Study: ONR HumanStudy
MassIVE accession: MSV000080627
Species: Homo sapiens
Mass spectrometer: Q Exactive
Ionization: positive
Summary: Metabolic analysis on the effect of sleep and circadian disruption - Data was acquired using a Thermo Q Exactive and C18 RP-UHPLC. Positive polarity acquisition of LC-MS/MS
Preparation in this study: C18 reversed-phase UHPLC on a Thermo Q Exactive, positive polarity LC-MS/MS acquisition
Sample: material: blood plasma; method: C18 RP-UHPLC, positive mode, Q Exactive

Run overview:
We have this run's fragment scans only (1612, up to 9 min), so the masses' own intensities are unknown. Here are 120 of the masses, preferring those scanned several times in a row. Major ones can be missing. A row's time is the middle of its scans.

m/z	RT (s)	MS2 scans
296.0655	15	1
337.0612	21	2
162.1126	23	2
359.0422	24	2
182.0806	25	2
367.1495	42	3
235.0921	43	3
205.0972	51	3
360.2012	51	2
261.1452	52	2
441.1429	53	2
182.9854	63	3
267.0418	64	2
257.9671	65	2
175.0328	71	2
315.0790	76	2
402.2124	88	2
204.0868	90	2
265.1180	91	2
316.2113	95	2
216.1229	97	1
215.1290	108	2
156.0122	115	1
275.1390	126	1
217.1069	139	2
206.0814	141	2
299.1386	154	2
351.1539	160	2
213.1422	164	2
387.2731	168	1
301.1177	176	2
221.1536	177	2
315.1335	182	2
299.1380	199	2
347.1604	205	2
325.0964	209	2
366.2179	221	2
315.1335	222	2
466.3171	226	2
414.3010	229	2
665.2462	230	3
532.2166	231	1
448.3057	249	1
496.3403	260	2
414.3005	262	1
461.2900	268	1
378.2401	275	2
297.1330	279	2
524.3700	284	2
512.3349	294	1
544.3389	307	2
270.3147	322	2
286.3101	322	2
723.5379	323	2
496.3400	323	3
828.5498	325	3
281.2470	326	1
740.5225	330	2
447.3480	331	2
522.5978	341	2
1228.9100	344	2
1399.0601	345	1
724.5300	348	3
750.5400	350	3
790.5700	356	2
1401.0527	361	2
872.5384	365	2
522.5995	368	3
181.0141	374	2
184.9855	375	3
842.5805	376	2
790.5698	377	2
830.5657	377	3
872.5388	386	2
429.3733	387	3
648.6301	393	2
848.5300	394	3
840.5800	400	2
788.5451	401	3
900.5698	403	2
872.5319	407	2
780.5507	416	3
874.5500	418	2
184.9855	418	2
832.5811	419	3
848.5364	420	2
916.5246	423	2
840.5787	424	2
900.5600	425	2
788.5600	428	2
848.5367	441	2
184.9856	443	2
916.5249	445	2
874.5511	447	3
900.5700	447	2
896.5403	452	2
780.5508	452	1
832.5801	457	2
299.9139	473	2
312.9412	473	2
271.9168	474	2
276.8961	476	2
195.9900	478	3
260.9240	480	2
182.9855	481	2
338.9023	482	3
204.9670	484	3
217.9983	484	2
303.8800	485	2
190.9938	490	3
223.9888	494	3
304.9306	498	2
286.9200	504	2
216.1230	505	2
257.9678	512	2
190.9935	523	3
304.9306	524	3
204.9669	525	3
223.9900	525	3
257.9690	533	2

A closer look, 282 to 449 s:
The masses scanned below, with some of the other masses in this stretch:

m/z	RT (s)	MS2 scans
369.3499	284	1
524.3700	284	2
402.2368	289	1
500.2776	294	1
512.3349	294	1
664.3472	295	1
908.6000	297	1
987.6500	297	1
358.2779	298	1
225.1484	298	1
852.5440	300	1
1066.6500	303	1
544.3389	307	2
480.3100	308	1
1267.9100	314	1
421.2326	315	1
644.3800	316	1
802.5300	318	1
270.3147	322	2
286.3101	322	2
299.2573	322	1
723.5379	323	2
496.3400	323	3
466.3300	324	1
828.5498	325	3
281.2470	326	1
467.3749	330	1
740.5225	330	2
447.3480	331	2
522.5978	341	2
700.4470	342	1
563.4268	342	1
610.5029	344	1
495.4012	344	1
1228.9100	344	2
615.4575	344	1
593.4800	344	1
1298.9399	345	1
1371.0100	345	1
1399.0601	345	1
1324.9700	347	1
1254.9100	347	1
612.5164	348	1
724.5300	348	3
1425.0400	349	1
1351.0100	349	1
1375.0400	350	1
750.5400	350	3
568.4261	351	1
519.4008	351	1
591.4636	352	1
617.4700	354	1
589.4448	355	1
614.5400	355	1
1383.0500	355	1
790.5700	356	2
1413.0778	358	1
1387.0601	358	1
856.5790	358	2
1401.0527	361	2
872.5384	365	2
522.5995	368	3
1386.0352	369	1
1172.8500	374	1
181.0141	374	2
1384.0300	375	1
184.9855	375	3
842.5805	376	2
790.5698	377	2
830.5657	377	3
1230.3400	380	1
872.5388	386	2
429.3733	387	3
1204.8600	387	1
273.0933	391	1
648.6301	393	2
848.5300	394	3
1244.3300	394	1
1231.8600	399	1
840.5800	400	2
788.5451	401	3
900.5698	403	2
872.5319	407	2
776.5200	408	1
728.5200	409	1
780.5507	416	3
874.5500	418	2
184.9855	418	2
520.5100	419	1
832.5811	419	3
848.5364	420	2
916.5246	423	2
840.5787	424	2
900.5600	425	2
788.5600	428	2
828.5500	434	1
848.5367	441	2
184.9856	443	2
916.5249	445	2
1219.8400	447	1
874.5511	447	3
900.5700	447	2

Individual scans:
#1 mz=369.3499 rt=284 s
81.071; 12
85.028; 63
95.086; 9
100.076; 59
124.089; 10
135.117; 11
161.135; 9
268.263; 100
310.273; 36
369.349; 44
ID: Composition C22H45N2O2+; not identified further. (p = 0.96).
Fragment ions:
369.349 C22H45N2O2+ (precursor)
310.273 C19H36NO2+ loss of C3H9N
268.263 C17H34NO+
135.117 C10H15+
100.076 C5H10NO+
95.086 C7H11+
85.028 C4H5O2+
81.071 C6H9+

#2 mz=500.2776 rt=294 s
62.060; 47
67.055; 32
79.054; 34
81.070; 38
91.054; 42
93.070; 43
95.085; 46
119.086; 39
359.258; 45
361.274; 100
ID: Level 3: LPE 20:5 | C25H42NO7P | [M+H]+. Double-bond position and branching are not determined.
Fragment ions:
361.274 C23H37O3+
359.258 C23H35O3+
119.086 C9H11+
95.085 C7H11+
93.070 C7H9+
91.054 C7H7+
81.070 C6H9+
79.054 C6H7+
67.055 C5H7+
62.060 C2H8NO+

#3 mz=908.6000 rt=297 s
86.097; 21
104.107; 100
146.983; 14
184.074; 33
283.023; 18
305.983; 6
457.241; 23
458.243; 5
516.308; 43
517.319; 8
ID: Best ion formula, uncertain: C50H87NO11P+. (p = 0.52).
Fragment ions:
517.319 C30H45O7+
516.308 C26H47NO7P+
184.074 C5H15NO4P+
104.107 C5H14NO+
86.097 C5H12N+

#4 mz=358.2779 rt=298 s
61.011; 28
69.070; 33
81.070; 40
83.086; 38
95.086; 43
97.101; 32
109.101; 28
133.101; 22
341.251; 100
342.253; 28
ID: Best formula C20H39NO2S as [M+H]+; not identified further.
Fragment ions:
341.251 C20H37O2S+ loss of NH3
133.101 C10H13+
109.101 C8H13+
97.101 C7H13+
95.086 C7H11+
83.086 C6H11+
81.070 C6H9+
69.070 C5H9+
61.011 C2H5S+

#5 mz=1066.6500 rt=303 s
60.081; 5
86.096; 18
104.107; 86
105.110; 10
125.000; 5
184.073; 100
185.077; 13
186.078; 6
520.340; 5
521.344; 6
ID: Fragments with one fitting formula: 104.107 C5H14NO+, 86.096 C5H12N+. Formula: undetermined. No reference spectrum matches.

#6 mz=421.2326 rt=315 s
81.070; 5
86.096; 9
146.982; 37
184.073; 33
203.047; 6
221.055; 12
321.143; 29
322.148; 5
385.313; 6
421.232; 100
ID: Fragments with one fitting formula: 86.096 C5H12N+, 81.070 C6H9+. Formula: undetermined. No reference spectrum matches.

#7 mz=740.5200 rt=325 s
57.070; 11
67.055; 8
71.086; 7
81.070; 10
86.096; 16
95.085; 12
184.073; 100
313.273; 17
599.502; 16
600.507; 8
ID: Composition C41H75NO8P+; not identified further. (p = 1.00). Likely class: Glycerophospholipids.
Fragment ions:
599.502 C39H67O4+
313.273 C19H37O3+
184.073 C5H15NO4P+
95.085 C7H11+
86.096 C5H12N+
81.070 C6H9+
71.086 C5H11+
67.055 C5H7+
57.070 C4H9+

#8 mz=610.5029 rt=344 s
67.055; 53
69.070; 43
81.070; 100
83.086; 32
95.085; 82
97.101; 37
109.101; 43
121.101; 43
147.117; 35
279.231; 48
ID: Tentatively the lipid FA 36:4;O4 (C36H64O6, [M+NH4]+). (p = 0.52).
Fragment ions:
279.231 C18H31O2+
147.117 C11H15+
121.101 C9H13+
109.101 C8H13+
97.101 C7H13+
95.085 C7H11+
83.086 C6H11+
81.070 C6H9+
69.070 C5H9+
67.055 C5H7+

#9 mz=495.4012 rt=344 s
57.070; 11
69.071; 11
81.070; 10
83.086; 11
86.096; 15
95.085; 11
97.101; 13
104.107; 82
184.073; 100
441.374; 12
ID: Fragments with one fitting formula: 104.107 C5H14NO+, 97.101 C7H13+, 95.085 C7H11+, 86.096 C5H12N+, 83.086 C6H11+, 81.070 C6H9+, 69.071 C5H9+, 57.070 C4H9+. Formula: undetermined. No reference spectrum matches.

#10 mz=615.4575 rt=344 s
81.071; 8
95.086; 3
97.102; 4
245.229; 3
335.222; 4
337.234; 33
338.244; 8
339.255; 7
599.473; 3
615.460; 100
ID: Elutes with scan 8, and together they fit one molecule, C36H64O6, as [M+NH4]+ there and [M+Na]+ here. So this ion is probably C36H64NaO6+.
Fragment ions:
615.460 C36H64NaO6+ (precursor)
339.255 C20H35O4+
337.234 C18H34NaO4+
335.222 C20H31O4+
97.102 C7H13+
95.086 C7H11+
81.071 C6H9+

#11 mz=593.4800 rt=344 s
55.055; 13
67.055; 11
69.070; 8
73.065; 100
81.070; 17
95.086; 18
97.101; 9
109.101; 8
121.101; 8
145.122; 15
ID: Elutes with scan 8, and together they fit one molecule, C36H64O6, as [M+NH4]+ there and [M+H]+ here. That would make the ion C36H65O6+.
Fragment ions:
145.122 C8H17O2+
121.101 C9H13+
109.101 C8H13+
97.101 C7H13+
95.086 C7H11+
81.070 C6H9+
73.065 C4H9O+
69.070 C5H9+
67.055 C5H7+
55.055 C4H7+

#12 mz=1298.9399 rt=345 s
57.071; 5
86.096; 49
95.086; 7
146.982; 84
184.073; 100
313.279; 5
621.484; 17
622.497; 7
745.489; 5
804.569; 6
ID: Fragments with one fitting formula: 95.086 C7H11+, 86.096 C5H12N+, 57.071 C4H9+. Formula: undetermined. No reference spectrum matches.

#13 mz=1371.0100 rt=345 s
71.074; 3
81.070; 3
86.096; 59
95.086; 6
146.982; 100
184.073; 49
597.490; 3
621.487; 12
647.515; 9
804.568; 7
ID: Fragments with one fitting formula: 95.086 C7H11+, 86.096 C5H12N+. Formula: undetermined. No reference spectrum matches.

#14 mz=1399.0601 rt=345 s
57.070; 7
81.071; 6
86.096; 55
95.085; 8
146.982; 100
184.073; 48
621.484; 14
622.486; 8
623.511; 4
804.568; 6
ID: Fragments with one fitting formula: 95.085 C7H11+, 86.096 C5H12N+, 81.071 C6H9+, 57.070 C4H9+. Formula: undetermined. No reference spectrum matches.

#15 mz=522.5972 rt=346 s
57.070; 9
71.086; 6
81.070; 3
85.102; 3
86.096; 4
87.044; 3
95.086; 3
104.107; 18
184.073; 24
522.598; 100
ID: Fragments with one fitting formula: 104.107 C5H14NO+, 95.086 C7H11+, 87.044 C4H7O2+, 86.096 C5H12N+, 85.102 C6H13+, 81.070 C6H9+, 71.086 C5H11+, 57.070 C4H9+. Formula: undetermined. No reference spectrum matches.

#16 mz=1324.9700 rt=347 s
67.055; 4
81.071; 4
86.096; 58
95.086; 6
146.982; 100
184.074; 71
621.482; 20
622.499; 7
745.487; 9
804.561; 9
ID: Fragments with one fitting formula: 95.086 C7H11+, 86.096 C5H12N+. Formula: undetermined. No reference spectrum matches.

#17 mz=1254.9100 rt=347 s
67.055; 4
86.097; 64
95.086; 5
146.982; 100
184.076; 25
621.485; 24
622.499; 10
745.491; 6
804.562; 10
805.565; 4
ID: Fragments with one fitting formula: 95.086 C7H11+, 86.097 C5H12N+. Formula: undetermined. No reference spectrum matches.

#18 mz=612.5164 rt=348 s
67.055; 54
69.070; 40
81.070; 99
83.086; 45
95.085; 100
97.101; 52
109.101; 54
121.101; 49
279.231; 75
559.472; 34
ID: Likely the lipid FA 36:3;O4 (C36H66O6, [M+NH4]+). (p = 0.82).
Fragment ions:
559.472 C36H63O4+ loss of 2 H2O + NH3
279.231 C18H31O2+
121.101 C9H13+
109.101 C8H13+
97.101 C7H13+
95.085 C7H11+
83.086 C6H11+
81.070 C6H9+
69.070 C5H9+
67.055 C5H7+

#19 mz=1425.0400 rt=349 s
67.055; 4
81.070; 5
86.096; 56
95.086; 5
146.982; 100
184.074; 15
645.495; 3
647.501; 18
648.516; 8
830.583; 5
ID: Fragments with one fitting formula: 95.086 C7H11+, 86.096 C5H12N+. Formula: undetermined. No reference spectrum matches.

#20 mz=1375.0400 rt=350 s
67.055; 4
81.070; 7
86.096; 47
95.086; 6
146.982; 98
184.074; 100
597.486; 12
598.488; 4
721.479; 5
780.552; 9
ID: Fragments with one fitting formula: 95.086 C7H11+, 86.096 C5H12N+, 81.070 C6H9+. Formula: undetermined. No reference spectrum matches.

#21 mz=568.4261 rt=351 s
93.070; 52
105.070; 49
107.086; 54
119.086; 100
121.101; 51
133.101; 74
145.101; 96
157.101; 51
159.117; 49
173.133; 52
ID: Fragments with one fitting formula: 173.133 C13H17+, 159.117 C12H15+, 157.101 C12H13+, 145.101 C11H13+, 133.101 C10H13+, 121.101 C9H13+, 119.086 C9H11+, 107.086 C8H11+, 105.070 C8H9+, 93.070 C7H9+. Formula: undetermined. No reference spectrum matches.

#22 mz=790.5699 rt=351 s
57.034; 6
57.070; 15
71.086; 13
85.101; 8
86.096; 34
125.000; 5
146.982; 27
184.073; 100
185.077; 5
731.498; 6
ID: Best ion formula, uncertain: C44H82NNaO7P+. (p = 0.56). Likely class: Glycerophospholipids.
Fragment ions:
731.498 C41H73NaO7P+ loss of C3H9N
146.982 C2H5NaO4P+
86.096 C5H12N+
85.101 C6H13+
71.086 C5H11+
57.070 C4H9+
57.034 C3H5O+

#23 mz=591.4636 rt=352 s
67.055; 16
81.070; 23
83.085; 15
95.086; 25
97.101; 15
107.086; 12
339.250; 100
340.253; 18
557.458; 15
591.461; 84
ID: Fragments with one fitting formula: 107.086 C8H11+, 97.101 C7H13+, 95.086 C7H11+, 83.085 C6H11+, 81.070 C6H9+, 67.055 C5H7+. Formula: undetermined. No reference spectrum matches.

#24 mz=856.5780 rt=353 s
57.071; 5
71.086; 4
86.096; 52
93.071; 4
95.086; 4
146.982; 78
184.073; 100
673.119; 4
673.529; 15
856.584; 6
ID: Best ion formula, uncertain: C48H84NNaO8P+. This scan alone may not settle the call. (p = 0.84).
Fragment ions:
856.584 C48H84NNaO8P+ (precursor)
146.982 C2H5NaO4P+
93.071 C7H9+
86.096 C5H12N+
71.086 C5H11+
57.071 C4H9+

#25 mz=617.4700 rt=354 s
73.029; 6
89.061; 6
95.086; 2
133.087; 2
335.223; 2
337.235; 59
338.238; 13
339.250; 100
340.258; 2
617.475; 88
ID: Best ion formula, uncertain: C36H66NaO6+. (p = 0.68).
Fragment ions:
617.475 C36H66NaO6+ (precursor)
339.250 C18H36NaO4+
337.235 C18H34NaO4+
73.029 C3H5O2+

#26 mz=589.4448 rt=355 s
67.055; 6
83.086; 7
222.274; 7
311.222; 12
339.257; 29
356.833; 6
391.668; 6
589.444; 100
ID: Best ion formula, uncertain: C36H61O6+. This scan alone may not settle the call.

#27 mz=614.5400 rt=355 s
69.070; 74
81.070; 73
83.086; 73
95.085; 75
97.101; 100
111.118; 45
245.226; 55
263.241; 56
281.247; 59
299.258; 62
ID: Best ion formula, uncertain: C36H72NO6+. (p = 0.62).
Fragment ions:
299.258 C18H35O3+
281.247 C18H33O2+
245.226 C18H29+
97.101 C7H13+
95.085 C7H11+
83.086 C6H11+
81.070 C6H9+
69.070 C5H9+

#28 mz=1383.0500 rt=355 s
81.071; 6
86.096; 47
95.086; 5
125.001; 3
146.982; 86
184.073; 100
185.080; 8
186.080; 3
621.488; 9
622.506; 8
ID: Fragments with one fitting formula: 95.086 C7H11+, 86.096 C5H12N+, 81.071 C6H9+. Formula: undetermined. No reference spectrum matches.

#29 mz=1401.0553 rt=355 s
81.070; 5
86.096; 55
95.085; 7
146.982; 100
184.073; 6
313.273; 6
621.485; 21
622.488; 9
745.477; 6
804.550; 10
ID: Fragments with one fitting formula: 95.085 C7H11+, 86.096 C5H12N+. Formula: undetermined. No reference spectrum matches.

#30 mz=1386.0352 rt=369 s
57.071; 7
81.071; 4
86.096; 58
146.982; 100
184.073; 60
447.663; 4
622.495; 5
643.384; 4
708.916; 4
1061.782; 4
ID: Fragments with one fitting formula: 86.096 C5H12N+, 57.071 C4H9+. Formula: undetermined. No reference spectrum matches.

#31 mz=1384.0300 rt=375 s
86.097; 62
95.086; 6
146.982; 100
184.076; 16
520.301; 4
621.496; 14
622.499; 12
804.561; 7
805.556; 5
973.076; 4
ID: Fragments with one fitting formula: 95.086 C7H11+, 86.097 C5H12N+. Formula: undetermined. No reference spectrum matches.

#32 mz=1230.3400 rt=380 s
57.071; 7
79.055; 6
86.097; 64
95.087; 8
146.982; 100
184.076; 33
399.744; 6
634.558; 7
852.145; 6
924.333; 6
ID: Fragments with one fitting formula: 95.087 C7H11+, 86.097 C5H12N+, 79.055 C6H7+, 57.071 C4H9+. Formula: undetermined. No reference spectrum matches.

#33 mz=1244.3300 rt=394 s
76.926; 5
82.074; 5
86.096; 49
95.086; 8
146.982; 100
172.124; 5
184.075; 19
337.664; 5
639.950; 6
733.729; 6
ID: Fragments with one fitting formula: 95.086 C7H11+, 86.096 C5H12N+. Formula: undetermined. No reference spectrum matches.

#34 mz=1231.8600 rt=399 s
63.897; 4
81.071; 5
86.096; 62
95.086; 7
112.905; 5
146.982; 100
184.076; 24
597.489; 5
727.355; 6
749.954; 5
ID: Fragments with one fitting formula: 95.086 C7H11+, 86.096 C5H12N+. Formula: undetermined. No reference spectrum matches.

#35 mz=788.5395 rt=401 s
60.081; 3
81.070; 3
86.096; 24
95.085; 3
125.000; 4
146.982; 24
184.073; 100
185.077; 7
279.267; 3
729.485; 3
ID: Likely the lipid PS 36:2 (C42H78NO10P, [M+H]+). (p = 0.84).
Fragment ions:
184.073 C5H15NO4P+
125.000 C2H6O4P+
86.096 C5H12N+

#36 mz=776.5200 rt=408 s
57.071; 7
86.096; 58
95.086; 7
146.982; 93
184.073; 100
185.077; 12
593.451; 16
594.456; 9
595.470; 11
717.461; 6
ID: Composition C42H76NNaO8P+; not identified further. (p = 0.99). Likely class: Glycerophospholipids.
Fragment ions:
146.982 C2H5NaO4P+
95.086 C7H11+
86.096 C5H12N+
57.071 C4H9+

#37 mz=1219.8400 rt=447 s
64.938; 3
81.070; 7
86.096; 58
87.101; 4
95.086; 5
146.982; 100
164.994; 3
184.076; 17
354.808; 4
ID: Fragments with one fitting formula: 95.086 C7H11+, 86.096 C5H12N+, 81.070 C6H9+. Formula: undetermined. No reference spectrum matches.

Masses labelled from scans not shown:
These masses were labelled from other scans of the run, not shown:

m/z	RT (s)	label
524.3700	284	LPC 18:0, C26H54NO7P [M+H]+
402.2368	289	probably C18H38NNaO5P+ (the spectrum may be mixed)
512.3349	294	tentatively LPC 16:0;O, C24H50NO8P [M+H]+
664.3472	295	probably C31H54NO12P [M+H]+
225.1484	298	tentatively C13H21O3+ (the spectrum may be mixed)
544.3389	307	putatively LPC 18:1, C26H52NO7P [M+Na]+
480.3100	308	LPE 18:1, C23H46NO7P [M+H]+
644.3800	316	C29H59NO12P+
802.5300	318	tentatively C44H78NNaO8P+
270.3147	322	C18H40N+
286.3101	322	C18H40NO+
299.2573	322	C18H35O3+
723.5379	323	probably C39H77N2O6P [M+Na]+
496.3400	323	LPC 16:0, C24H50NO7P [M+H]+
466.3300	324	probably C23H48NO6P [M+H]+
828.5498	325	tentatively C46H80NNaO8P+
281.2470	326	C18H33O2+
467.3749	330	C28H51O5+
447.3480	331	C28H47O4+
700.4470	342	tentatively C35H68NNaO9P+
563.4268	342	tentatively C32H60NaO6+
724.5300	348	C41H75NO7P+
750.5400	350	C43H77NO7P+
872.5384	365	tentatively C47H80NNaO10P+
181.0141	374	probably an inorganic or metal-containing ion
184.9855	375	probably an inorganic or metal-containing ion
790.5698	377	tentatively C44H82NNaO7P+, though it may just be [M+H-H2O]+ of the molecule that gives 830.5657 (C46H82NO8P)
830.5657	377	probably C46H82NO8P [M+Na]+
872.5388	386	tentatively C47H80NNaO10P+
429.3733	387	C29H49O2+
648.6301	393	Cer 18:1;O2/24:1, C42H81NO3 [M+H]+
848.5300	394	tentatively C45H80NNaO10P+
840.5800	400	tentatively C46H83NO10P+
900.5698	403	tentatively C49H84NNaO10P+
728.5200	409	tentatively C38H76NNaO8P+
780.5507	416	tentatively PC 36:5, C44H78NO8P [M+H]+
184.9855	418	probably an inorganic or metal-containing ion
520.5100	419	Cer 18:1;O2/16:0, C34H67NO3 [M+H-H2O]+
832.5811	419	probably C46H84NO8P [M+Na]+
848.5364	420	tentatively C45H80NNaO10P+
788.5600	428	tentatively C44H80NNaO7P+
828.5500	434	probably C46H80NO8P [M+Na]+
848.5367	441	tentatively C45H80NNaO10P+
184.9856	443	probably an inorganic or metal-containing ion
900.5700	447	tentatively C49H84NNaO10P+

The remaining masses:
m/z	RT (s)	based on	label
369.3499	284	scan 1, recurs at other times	C22H45N2O2+ (perhaps background, or a peak's tail)
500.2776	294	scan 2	LPE 20:5, C25H42NO7P [M+H]+
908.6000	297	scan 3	tentatively C50H87NO11P+
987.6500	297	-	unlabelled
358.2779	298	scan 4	probably C20H39NO2S [M+H]+
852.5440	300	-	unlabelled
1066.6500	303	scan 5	unlabelled
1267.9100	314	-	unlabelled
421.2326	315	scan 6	unlabelled
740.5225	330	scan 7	C41H75NO8P+
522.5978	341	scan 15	unlabelled
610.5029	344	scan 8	tentatively FA 36:4;O4, C36H64O6 [M+NH4]+
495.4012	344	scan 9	unlabelled
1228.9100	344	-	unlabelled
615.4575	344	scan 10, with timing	probably [M+Na]+ of the molecule that gives 610.5029 (tentatively FA 36:4;O4)
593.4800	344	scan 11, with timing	probably [M+H]+ of the molecule that gives 610.5029 (tentatively FA 36:4;O4)
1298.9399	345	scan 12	unlabelled
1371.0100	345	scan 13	unlabelled
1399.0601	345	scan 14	unlabelled
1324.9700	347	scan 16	unlabelled
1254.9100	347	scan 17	unlabelled
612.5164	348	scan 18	likely FA 36:3;O4, C36H66O6 [M+NH4]+
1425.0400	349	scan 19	unlabelled
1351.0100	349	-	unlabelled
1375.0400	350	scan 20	unlabelled
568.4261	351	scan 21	unlabelled
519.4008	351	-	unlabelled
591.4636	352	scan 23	unlabelled
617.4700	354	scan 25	tentatively C36H66NaO6+
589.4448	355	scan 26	tentatively C36H61O6+
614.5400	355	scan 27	tentatively C36H72NO6+
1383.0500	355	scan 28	unlabelled
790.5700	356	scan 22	tentatively C44H82NNaO7P+
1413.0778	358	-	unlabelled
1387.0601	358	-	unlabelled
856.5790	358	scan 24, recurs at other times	tentatively C48H84NNaO8P+ (perhaps background, or a peak's tail)
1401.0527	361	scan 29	unlabelled
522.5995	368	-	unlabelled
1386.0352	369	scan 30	unlabelled
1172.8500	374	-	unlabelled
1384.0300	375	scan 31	unlabelled
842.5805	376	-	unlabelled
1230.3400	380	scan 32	unlabelled
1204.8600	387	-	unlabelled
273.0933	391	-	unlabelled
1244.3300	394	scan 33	unlabelled
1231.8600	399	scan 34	unlabelled
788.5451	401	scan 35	likely PS 36:2, C42H78NO10P [M+H]+
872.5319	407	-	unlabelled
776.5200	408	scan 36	C42H76NNaO8P+
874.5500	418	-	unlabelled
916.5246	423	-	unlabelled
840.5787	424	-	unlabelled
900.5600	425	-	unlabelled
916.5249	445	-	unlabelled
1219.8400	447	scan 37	unlabelled
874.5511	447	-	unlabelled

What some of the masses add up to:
- At 344 s, 3 masses probably come from one molecule, tentatively FA 36:4;O4 (C36H64O6): 610.5029 [M+NH4]+, 593.4800 [M+H]+ and 615.4575 [M+Na]+.